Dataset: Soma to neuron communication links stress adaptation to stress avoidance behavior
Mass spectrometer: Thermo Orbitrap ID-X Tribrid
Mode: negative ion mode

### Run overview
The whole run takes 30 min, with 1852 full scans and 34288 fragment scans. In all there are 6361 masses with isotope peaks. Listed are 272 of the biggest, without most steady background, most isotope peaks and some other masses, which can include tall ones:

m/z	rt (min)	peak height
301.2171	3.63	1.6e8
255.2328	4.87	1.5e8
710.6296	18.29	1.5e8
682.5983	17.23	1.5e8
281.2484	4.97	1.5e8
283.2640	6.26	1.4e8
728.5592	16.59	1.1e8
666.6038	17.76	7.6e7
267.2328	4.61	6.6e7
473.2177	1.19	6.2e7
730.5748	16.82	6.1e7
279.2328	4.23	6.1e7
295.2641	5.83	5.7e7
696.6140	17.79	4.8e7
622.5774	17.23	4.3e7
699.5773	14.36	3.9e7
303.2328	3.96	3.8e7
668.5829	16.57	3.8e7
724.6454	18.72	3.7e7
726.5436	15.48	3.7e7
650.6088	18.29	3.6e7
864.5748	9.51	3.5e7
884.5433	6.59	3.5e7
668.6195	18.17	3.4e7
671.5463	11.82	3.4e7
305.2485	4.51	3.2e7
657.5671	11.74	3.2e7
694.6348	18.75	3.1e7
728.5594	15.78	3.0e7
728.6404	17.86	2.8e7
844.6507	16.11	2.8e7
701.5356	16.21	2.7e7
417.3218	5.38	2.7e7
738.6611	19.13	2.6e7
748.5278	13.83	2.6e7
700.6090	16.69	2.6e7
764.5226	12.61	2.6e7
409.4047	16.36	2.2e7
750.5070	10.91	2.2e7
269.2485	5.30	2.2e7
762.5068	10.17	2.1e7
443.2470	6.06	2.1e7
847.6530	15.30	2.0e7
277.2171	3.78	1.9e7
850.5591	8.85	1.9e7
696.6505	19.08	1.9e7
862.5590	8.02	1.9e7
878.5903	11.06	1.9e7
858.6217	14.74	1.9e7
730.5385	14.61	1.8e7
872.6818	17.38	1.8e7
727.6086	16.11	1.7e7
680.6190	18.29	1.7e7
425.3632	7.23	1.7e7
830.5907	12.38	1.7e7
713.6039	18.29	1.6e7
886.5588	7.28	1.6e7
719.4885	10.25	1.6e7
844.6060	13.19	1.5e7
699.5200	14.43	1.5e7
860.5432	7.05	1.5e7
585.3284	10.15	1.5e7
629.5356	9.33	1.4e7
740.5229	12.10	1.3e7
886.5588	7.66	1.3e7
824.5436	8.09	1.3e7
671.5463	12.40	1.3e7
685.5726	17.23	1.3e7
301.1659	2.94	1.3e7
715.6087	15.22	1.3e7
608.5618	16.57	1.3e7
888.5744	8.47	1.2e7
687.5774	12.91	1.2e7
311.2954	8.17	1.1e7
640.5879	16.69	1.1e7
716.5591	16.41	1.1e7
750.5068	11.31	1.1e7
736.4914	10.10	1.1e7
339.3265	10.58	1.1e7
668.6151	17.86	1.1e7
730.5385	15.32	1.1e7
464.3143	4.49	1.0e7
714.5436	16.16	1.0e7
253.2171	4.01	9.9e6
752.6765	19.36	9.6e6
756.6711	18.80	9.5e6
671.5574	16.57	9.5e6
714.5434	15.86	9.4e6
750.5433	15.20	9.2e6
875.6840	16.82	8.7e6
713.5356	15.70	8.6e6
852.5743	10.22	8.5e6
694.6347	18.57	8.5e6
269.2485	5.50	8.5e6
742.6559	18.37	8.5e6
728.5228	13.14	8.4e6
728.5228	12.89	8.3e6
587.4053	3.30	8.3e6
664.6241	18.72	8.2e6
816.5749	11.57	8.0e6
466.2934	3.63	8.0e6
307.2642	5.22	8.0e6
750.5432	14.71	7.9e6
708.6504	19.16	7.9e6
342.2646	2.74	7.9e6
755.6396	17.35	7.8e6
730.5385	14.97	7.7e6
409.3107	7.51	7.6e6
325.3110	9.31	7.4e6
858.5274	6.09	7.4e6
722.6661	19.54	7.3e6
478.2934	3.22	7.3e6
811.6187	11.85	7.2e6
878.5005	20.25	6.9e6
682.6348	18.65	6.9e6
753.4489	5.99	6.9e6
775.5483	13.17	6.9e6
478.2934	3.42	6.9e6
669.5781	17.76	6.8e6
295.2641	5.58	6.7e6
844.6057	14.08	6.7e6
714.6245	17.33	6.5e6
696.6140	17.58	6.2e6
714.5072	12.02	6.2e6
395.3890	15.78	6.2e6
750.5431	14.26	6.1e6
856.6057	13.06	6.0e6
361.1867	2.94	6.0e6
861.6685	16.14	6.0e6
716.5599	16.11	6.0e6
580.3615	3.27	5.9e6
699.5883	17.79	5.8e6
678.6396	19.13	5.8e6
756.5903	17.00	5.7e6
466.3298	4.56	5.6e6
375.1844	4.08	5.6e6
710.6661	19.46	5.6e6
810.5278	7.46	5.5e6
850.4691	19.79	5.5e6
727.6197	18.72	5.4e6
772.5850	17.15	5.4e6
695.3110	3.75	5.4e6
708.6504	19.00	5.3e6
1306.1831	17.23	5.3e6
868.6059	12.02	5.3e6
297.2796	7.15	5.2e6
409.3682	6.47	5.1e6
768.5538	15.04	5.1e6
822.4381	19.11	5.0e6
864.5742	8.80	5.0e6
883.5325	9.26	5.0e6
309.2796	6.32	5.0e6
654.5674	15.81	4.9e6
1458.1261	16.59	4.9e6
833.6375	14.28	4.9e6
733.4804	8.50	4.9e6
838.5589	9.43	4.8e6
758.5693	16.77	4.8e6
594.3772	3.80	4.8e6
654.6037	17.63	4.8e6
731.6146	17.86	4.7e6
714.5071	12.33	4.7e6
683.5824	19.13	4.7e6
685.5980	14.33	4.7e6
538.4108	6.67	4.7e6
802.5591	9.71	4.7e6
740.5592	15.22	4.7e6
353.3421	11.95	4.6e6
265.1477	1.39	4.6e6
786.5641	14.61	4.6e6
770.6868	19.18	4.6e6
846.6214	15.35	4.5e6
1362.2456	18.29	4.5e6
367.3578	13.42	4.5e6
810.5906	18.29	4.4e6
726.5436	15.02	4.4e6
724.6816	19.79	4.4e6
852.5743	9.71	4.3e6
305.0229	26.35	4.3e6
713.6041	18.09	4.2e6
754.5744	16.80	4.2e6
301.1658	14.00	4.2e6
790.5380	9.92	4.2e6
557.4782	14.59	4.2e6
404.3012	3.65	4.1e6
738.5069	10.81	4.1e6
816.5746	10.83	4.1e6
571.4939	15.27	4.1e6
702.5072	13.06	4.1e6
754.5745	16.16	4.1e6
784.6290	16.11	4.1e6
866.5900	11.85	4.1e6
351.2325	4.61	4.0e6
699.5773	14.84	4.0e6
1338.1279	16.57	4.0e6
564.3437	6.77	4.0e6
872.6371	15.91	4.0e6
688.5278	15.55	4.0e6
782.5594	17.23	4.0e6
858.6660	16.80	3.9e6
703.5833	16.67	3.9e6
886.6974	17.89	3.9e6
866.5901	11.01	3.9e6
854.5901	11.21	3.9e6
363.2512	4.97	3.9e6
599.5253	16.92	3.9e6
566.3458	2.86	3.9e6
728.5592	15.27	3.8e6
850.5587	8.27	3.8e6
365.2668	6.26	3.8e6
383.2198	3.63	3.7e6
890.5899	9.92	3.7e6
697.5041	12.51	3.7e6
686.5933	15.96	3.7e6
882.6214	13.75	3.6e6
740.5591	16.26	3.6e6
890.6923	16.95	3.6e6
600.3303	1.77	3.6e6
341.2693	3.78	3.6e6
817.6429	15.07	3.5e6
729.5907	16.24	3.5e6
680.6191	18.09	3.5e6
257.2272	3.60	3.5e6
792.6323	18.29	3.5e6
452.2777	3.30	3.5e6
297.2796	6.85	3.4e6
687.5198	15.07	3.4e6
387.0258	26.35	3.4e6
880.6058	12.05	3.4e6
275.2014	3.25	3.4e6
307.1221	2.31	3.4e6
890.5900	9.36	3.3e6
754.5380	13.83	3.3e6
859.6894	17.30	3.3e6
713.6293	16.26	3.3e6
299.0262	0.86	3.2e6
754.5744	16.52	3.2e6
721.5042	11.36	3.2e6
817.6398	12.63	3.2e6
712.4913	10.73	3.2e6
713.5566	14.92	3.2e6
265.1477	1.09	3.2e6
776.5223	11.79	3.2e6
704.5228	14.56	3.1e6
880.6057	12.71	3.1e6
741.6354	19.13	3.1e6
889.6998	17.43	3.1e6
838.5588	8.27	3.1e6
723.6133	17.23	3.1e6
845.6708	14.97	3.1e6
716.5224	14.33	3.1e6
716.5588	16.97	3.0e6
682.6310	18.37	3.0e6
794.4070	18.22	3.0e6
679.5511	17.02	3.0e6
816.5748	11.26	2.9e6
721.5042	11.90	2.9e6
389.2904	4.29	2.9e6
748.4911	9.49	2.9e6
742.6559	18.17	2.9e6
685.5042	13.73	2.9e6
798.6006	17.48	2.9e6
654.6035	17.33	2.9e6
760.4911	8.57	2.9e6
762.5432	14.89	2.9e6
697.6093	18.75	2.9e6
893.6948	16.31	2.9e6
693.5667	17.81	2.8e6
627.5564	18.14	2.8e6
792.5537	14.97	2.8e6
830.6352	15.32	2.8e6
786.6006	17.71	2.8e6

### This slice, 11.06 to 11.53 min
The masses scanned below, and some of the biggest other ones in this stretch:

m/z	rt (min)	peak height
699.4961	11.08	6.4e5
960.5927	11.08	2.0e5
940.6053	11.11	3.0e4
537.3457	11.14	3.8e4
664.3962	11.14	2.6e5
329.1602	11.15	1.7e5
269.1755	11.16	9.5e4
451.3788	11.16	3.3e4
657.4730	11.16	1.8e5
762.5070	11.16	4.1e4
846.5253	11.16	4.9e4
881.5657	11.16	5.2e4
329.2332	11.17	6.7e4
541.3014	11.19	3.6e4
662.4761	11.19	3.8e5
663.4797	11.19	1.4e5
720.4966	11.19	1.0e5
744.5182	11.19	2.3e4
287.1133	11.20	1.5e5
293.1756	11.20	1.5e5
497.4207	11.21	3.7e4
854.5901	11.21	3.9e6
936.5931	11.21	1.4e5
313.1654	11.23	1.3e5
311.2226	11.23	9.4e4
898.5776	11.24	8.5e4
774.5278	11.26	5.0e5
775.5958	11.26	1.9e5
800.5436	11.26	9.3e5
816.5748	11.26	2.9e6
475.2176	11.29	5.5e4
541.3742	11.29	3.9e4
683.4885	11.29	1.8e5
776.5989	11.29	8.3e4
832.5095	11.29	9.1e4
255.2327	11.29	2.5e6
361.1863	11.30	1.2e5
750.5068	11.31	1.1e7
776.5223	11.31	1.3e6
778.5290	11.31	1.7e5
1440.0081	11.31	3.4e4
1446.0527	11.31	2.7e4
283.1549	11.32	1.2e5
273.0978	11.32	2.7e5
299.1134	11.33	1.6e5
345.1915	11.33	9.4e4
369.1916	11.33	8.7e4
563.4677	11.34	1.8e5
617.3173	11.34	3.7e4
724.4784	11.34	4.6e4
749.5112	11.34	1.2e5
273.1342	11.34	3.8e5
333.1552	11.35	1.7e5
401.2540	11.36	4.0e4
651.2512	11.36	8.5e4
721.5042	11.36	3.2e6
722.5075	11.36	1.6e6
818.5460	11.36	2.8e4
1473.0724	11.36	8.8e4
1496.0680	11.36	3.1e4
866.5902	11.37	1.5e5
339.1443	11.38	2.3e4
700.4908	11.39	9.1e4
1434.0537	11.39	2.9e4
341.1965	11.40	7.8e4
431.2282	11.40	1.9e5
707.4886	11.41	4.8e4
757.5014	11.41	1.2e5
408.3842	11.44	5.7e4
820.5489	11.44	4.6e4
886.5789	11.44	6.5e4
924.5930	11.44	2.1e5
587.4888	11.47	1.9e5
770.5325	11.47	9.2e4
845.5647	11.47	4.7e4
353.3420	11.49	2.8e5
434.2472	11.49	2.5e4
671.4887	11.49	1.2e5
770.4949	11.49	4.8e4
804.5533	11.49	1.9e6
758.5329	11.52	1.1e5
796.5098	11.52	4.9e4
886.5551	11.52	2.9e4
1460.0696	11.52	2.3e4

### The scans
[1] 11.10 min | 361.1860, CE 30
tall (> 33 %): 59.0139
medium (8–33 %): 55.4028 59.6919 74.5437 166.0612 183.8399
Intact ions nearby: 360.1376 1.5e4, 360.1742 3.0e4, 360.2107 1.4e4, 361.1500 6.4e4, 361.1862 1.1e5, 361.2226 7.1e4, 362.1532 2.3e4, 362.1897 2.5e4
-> Ion formula probably C17H29O8-. Some main peaks are unassigned, so the spectrum may be mixed. The spectrum may be mixed.

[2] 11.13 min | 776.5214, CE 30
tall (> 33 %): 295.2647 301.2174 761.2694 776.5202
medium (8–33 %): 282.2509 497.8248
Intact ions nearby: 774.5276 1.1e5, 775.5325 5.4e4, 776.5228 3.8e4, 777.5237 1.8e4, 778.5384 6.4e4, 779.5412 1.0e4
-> Ion formula probably C44H75NO8P-.
Annotated peaks: 295.2647: C19H35O2-; 301.2174: C20H29O2-; 776.5202: precursor

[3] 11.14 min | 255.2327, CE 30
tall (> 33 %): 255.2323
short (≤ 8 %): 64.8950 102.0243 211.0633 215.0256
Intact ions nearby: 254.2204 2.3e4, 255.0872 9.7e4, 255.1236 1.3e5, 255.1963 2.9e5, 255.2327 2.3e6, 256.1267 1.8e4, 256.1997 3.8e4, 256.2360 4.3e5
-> Ion formula C16H31O2-; adduct and structure open. A better scan would help confirm this.

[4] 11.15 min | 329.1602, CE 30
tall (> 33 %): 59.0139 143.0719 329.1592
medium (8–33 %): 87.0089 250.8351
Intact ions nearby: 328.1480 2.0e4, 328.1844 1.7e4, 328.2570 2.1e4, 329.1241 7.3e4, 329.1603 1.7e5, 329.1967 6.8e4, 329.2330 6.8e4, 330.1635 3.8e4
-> Ion formula C16H25O7-; adduct and structure open. A better scan would help confirm this. The spectrum may be mixed.
Annotated peaks: 59.0139: C2H3O2-; 87.0089: C3H3O3-; 143.0719: C7H11O3-; 329.1592: precursor

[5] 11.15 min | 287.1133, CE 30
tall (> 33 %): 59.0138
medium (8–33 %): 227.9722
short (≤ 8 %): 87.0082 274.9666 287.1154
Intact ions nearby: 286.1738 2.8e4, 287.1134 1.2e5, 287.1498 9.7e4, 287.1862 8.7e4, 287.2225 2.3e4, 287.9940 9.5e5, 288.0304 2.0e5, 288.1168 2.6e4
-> Ion formula probably C13H19O7-. The spectrum may be mixed.
Annotated peaks: 59.0138: C2H3O2-; 87.0082: C3H3O3-; 287.1154: precursor

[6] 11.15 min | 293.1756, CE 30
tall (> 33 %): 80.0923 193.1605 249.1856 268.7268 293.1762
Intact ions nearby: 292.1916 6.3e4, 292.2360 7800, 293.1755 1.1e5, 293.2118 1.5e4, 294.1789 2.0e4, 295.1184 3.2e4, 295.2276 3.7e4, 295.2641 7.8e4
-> Likely formula C17H26O4 ([M-H]-, ion C17H25O4-).
Annotated peaks: 193.1605: C13H21O-; 249.1856: C16H25O2-; 293.1762: precursor

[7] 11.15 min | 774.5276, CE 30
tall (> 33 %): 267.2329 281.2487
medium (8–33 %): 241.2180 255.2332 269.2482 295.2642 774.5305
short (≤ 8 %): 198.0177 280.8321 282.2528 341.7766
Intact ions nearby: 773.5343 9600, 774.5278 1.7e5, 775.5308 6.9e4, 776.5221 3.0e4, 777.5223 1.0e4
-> Likely formula C41H78NO10P ([M-H]-, ion C41H77NO10P-). Likely class: Glycerophospholipids.
Annotated peaks: 198.0177: C4H9NO6P-; 241.2180: C15H29O2-; 255.2332: C16H31O2-; 267.2329: C17H31O2-; 269.2482: C17H33O2-; 281.2487: C18H33O2-; 295.2642: C19H35O2-; 774.5305: precursor

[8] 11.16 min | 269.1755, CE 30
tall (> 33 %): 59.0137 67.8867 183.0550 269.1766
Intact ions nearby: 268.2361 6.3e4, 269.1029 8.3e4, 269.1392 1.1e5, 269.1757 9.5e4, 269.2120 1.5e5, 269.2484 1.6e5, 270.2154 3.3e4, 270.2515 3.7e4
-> Ion formula C15H25O4-; adduct and structure open. The spectrum may be mixed.

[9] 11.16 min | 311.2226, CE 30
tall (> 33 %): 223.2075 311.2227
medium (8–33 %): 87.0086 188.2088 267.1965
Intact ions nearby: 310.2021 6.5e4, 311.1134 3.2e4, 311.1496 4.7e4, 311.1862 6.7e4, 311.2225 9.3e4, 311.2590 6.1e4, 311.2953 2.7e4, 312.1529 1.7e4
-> Ion formula probably C18H31O4-. The spectrum may be mixed.
Annotated peaks: 87.0086: C3H3O3-; 223.2075: C15H27O-; 267.1965: C16H27O3-; 311.2227: precursor

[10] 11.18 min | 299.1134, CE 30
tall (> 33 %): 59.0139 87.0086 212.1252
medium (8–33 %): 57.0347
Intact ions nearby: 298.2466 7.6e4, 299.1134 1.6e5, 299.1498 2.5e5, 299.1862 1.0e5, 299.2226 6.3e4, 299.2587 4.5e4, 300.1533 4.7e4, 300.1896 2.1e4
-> Ion formula probably C14H19O7-. A better scan would help confirm this. The spectrum may be mixed.
Annotated peaks: 57.0347: C3H5O-; 59.0139: C2H3O2-; 87.0086: C3H3O3-

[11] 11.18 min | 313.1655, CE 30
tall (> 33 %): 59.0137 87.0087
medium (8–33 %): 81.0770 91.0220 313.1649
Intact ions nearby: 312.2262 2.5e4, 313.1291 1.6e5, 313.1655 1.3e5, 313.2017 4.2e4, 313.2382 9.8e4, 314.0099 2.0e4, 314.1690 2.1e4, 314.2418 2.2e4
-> Ion formula probably C16H25O6-. The spectrum may be mixed.
Annotated peaks: 59.0137: C2H3O2-; 87.0087: C3H3O3-; 313.1649: precursor

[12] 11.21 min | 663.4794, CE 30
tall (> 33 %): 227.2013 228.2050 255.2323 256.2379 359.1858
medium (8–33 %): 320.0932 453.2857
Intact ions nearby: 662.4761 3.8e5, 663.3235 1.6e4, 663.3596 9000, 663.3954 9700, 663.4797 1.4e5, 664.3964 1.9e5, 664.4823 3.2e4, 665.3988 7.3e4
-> Lipid PE 30:0 (C35H70NO8P, [M-H]-); chains and positions are not fixed. What was isolated is the M+1 isotope of that ion.

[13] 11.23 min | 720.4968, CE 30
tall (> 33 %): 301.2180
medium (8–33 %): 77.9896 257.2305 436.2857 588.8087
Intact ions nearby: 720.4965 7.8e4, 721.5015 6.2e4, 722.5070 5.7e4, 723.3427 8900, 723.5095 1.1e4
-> Ion formula probably C41H71NO7P-. This ion alone may not settle the call.
Annotated peaks: 301.2180: C20H29O2-

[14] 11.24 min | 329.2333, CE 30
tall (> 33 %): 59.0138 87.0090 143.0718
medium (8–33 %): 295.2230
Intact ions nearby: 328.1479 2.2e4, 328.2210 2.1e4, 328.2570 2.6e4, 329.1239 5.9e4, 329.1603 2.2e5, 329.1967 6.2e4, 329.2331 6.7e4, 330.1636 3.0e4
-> Ion formula C18H33O5-; adduct and structure open. A better scan would help confirm this. The spectrum may be mixed.
Annotated peaks: 59.0138: C2H3O2-; 87.0090: C3H3O3-; 143.0718: C7H11O3-

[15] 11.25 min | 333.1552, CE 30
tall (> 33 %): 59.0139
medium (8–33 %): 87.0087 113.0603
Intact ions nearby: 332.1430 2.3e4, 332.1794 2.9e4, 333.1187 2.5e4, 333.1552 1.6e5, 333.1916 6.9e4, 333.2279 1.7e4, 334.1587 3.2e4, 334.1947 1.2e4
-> Ion formula probably C15H25O8-.
Annotated peaks: 59.0139: C2H3O2-; 87.0087: C3H3O3-; 113.0603: C6H9O2-

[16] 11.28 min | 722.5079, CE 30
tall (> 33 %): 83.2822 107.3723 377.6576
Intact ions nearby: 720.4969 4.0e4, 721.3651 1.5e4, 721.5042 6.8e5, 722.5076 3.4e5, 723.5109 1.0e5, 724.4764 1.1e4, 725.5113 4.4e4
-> Ion formula probably C45H69O7-. What was isolated is the M+1 isotope of that ion.

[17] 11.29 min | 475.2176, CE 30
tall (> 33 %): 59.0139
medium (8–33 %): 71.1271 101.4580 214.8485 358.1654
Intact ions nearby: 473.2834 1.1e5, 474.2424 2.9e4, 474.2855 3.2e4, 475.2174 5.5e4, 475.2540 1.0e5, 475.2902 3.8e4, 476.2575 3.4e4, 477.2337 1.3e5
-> Ion formula C22H35O11-; adduct and structure open. A better scan would help confirm this. The spectrum may be mixed.

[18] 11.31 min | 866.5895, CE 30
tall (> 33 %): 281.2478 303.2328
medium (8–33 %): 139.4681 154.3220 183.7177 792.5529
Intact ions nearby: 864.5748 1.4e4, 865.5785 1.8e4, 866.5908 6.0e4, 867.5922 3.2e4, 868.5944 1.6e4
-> Ion formula C48H85NO10P-; adduct and structure open. Likely class: Glycerophospholipids.
Annotated peaks: 281.2478: C18H33O2-; 303.2328: C20H31O2-; 792.5529: C45H79NO8P-

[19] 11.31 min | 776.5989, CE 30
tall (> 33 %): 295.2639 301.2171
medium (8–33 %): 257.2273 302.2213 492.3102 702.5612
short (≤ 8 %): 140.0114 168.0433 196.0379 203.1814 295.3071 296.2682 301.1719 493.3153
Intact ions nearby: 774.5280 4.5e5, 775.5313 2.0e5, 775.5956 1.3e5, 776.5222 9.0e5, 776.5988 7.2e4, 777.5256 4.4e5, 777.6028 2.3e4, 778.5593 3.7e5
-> Probably SM 35:1;O2, C40H81N2O6P, as [M+CH3COO]-. What was isolated is the M+1 isotope of that ion. The spectrum may be mixed.

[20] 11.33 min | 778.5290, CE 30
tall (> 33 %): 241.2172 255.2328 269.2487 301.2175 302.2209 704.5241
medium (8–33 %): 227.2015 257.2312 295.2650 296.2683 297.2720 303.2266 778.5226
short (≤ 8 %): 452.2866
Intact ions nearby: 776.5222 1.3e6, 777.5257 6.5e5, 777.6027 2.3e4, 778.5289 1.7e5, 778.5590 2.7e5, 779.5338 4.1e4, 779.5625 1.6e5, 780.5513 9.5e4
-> Ion formula probably C44H75NO8P-. The spectrum may be mixed.

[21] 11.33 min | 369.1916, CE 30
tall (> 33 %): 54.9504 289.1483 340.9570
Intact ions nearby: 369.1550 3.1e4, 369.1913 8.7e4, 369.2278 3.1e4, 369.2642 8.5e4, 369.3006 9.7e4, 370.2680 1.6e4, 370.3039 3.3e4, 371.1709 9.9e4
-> Ion formula probably C19H29O7-. This ion alone may not settle the call. The spectrum may be mixed.

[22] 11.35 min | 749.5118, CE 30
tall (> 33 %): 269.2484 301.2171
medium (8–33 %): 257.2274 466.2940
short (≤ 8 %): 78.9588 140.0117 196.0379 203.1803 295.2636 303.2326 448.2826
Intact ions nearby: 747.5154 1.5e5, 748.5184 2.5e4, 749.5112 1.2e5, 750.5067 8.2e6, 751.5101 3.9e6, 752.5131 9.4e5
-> Likely formula C43H75O8P ([M-H]-, ion C43H74O8P-). Likely class: Glycerophospholipids.
Annotated peaks: 257.2274: C19H29-; 269.2484: C17H33O2-; 301.2171: C20H29O2-; 303.2326: C20H31O2-
Chance of each structure for C43H75O8P [M-H]-: CCC=CCC=CCC=CCC=CCC=CCCCC(=O)OC(COC(=O)CCCCCCCCCCCCCCCCCC)COP(=O)(O)OC (20%); CCC=CCC=CCC=CCC=CCC=CCCCC(=O)OC(COC(=O)CCCCCCCCCCCCCCCC)COP(=O)(O)OCCC (in silico) (7%); CCC=CCC=CCC=CCC=CCC=CCCCC(=O)OC(COC(=O)CCCCCCCCCCCCCCCCC)COP(=O)(O)OCC (3%); something else (70%)

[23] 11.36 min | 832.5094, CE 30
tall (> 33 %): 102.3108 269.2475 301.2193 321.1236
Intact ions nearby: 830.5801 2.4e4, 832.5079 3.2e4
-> Ion formula probably C44H76NNaO10P-. This ion alone may not settle the call.

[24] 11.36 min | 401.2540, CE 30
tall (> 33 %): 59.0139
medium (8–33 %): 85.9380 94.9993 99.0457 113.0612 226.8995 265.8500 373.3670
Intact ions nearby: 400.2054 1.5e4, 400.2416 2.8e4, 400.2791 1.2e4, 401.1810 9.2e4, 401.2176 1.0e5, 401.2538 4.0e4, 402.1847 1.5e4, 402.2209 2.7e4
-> Ion formula probably C21H37O7-. The spectrum may be mixed.
Annotated peaks: 59.0139: C2H3O2-; 99.0457: C5H7O2-; 113.0612: C6H9O2-

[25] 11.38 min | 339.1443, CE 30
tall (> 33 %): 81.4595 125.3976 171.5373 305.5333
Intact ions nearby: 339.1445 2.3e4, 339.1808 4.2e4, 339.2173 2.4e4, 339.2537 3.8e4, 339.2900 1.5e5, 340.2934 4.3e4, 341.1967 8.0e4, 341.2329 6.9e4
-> Ion formula probably C17H23O7-. This ion alone may not settle the call. The spectrum may be mixed.

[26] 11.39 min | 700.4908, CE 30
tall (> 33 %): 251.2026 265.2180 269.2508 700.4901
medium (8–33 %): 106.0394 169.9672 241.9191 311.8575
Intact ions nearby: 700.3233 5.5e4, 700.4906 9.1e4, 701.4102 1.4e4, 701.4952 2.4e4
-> Ion formula probably C38H71NO8P-.
Annotated peaks: 265.2180: C17H29O2-; 700.4901: precursor

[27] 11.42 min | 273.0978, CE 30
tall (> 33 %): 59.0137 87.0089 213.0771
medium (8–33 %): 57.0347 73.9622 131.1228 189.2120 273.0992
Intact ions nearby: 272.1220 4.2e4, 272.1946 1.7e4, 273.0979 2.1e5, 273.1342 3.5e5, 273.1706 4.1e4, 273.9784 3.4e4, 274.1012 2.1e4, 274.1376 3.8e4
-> Ion formula C12H17O7-; adduct and structure open.
Annotated peaks: 57.0347: C3H5O-; 59.0137: C2H3O2-; 87.0089: C3H3O3-; 213.0771: C10H13O5-; 273.0992: precursor

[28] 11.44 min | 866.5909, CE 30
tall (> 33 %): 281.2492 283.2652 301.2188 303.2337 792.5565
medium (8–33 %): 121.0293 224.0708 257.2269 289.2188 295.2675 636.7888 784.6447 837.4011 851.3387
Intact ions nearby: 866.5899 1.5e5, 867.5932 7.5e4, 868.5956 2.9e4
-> Lipid: PC 38:5 (C46H82NO8P, [M+CH3COO]-).
Annotated peaks: 121.0293: C7H5O2-; 224.0708: C14H10NO2-; 257.2269: C19H29-; 281.2492: C18H33O2-; 303.2337: C20H31O2-; 792.5565: C45H79NO8P-

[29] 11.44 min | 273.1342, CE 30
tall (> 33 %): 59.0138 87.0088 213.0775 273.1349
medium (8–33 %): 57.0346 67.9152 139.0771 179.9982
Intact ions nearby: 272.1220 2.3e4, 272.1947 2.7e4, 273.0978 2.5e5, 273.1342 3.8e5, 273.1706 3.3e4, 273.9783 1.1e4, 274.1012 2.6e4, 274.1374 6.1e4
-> Ion formula C13H21O6-; adduct and structure open.
Annotated peaks: 57.0346: C3H5O-; 59.0138: C2H3O2-; 87.0088: C3H3O3-; 139.0771: C8H11O2-; 213.0775: C10H13O5-; 273.1349: precursor

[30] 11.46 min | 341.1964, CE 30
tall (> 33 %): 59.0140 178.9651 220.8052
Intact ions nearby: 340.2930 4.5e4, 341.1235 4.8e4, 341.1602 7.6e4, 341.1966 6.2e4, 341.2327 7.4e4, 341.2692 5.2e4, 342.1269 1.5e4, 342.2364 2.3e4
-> Ion formula C18H29O6-; adduct and structure open.
Annotated peaks: 59.0140: C2H3O2-

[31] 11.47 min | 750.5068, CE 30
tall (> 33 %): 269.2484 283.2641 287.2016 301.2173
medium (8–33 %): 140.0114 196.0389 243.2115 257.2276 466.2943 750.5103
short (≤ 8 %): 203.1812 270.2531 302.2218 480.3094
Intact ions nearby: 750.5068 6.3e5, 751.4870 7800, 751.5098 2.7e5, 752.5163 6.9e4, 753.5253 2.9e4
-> Level 3: PE 37:5 | C42H74NO8P | [M-H]-. Only the total of carbons and double bonds is known.
Annotated peaks: 140.0114: C2H7NO4P-; 196.0389: C5H11NO5P-; 203.1812: C15H23-; 243.2115: C18H27-; 257.2276: C19H29-; 269.2484: C17H33O2-; 283.2641: C18H35O2-; 287.2016: C19H27O2-; 301.2173: C20H29O2-; 466.2943: C22H45NO7P-; 480.3094: C23H47NO7P-; 750.5103: precursor

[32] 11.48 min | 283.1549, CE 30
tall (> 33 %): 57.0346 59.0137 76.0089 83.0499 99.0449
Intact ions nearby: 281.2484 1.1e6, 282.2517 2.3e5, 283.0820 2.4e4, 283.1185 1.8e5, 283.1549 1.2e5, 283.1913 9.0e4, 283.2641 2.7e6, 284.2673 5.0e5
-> Ion formula C15H23O5-; adduct and structure open.
Annotated peaks: 57.0346: C3H5O-; 59.0137: C2H3O2-; 83.0499: C5H7O-; 99.0449: C5H7O2-

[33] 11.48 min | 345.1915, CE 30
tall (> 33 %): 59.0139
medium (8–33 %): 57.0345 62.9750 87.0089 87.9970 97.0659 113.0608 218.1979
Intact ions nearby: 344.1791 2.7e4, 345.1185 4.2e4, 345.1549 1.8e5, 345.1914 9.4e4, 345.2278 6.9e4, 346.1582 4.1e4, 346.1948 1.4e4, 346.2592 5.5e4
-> Ion formula C17H29O7-; adduct and structure open.
Annotated peaks: 57.0345: C3H5O-; 59.0139: C2H3O2-; 87.0089: C3H3O3-; 97.0659: C6H9O-; 113.0608: C6H9O2-

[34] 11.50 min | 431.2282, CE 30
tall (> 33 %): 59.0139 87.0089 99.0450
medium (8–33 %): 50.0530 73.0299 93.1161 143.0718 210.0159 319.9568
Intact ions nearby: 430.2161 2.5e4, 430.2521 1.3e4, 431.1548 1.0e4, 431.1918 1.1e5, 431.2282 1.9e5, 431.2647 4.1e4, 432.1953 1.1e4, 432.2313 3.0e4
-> Ion formula C21H35O9-; adduct and structure open.
Annotated peaks: 59.0139: C2H3O2-; 73.0299: C3H5O2-; 87.0089: C3H3O3-; 99.0450: C5H7O2-; 143.0718: C7H11O3-

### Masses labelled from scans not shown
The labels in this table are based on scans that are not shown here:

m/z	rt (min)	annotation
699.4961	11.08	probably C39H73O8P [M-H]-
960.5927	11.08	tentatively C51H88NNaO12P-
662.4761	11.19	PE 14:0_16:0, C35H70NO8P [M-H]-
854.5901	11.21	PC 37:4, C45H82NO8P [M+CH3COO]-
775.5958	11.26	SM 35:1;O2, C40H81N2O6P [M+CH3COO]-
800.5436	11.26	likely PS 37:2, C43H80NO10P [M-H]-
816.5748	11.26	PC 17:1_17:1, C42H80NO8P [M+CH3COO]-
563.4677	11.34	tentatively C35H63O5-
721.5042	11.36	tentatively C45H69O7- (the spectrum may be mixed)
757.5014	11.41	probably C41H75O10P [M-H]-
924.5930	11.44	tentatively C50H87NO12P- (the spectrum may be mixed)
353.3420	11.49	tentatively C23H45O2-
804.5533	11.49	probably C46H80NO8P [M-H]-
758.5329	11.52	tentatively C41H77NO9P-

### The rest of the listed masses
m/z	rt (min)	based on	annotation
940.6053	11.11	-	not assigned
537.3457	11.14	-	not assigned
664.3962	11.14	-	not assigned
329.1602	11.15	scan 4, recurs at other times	probably C16H25O7- (the spectrum may be mixed) (perhaps background, or a peak's tail)
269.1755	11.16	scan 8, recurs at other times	probably C15H25O4- (the spectrum may be mixed) (perhaps background, or a peak's tail)
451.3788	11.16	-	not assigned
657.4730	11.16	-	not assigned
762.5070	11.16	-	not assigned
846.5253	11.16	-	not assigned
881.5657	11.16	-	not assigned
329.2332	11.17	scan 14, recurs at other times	probably C18H33O5- (the spectrum may be mixed) (perhaps background, or a peak's tail)
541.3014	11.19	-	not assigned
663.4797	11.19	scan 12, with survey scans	probably an isotope peak of 662.4761
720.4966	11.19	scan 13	tentatively C41H71NO7P-
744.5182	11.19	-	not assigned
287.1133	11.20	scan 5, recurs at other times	tentatively C13H19O7- (the spectrum may be mixed) (perhaps background, or a peak's tail)
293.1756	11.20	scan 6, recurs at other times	probably C17H26O4 [M-H]- (perhaps background, or a peak's tail)
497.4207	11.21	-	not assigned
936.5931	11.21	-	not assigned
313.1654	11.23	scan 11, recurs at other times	tentatively C16H25O6- (the spectrum may be mixed) (perhaps background, or a peak's tail)
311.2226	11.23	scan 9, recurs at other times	tentatively C18H31O4- (the spectrum may be mixed) (perhaps background, or a peak's tail)
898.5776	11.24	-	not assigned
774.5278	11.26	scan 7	probably C41H78NO10P [M-H]-
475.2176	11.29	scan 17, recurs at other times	probably C22H35O11- (the spectrum may be mixed) (perhaps background, or a peak's tail)
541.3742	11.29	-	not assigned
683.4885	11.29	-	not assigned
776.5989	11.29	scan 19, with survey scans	probably an isotope peak of 775.5958
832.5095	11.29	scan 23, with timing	probably [M-H+CH3COONa]- of the molecule that gives 750.5068 (PE 37:5)
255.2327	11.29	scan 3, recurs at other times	probably C16H31O2- (perhaps background, or a peak's tail)
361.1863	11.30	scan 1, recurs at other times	tentatively C17H29O8- (the spectrum may be mixed) (perhaps background, or a peak's tail)
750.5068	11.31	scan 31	PE 37:5, C42H74NO8P [M-H]-
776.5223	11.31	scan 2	tentatively C44H75NO8P-
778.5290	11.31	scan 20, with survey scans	probably an isotope peak of 776.5223
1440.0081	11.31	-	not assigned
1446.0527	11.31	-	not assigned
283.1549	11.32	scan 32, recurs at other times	C15H23O5- (perhaps background, or a peak's tail)
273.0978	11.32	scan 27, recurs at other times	C12H17O7- (perhaps background, or a peak's tail)
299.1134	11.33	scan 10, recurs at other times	tentatively C14H19O7- (the spectrum may be mixed) (perhaps background, or a peak's tail)
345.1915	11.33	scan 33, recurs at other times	C17H29O7- (perhaps background, or a peak's tail)
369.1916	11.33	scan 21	tentatively C19H29O7- (the spectrum may be mixed)
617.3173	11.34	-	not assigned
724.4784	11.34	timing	probably [M+NO3]- of the molecule that gives 721.5042 (tentatively C43H66O5)
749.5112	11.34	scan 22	probably C43H75O8P [M-H]-
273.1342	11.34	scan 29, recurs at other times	C13H21O6- (perhaps background, or a peak's tail)
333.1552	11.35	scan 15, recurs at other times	tentatively C15H25O8- (perhaps background, or a peak's tail)
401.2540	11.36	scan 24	tentatively C21H37O7- (the spectrum may be mixed)
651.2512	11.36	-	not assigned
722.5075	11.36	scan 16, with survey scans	probably an isotope peak of 721.5042
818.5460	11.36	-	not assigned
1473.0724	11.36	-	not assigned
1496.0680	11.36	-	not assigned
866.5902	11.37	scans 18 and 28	PC 38:5, C46H82NO8P [M+CH3COO]-
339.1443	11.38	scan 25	tentatively C17H23O7- (the spectrum may be mixed)
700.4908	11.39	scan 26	tentatively C38H71NO8P-
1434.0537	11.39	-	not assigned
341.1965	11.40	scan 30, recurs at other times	C18H29O6- (perhaps background, or a peak's tail)
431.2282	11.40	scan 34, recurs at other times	C21H35O9- (perhaps background, or a peak's tail)
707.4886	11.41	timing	probably [M+HCOO]- of the molecule that gives 721.5042 (tentatively C43H66O5)
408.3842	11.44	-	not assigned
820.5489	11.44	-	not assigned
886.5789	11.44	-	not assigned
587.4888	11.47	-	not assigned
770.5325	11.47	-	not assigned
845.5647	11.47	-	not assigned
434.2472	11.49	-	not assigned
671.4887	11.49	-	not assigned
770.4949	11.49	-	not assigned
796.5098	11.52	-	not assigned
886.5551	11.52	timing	probably [M-H+CH3COONa]- of the molecule that gives 804.5533 (C46H80NO8P)
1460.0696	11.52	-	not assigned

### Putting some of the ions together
- At 11.31 min, 2 masses probably come from one molecule, PE 37:5 (C42H74NO8P): 750.5068 [M-H]- and 832.5095 [M-H+CH3COONa]-.
- At 11.36 min, 3 masses probably come from one molecule, C43H66O5: 721.5042 [M+CH3COO]-, 707.4886 [M+HCOO]- and 724.4784 [M+NO3]-.
- At 11.49 min, 2 masses probably come from one molecule, C46H80NO8P: 804.5533 [M-H]- and 886.5551 [M-H+CH3COONa]-.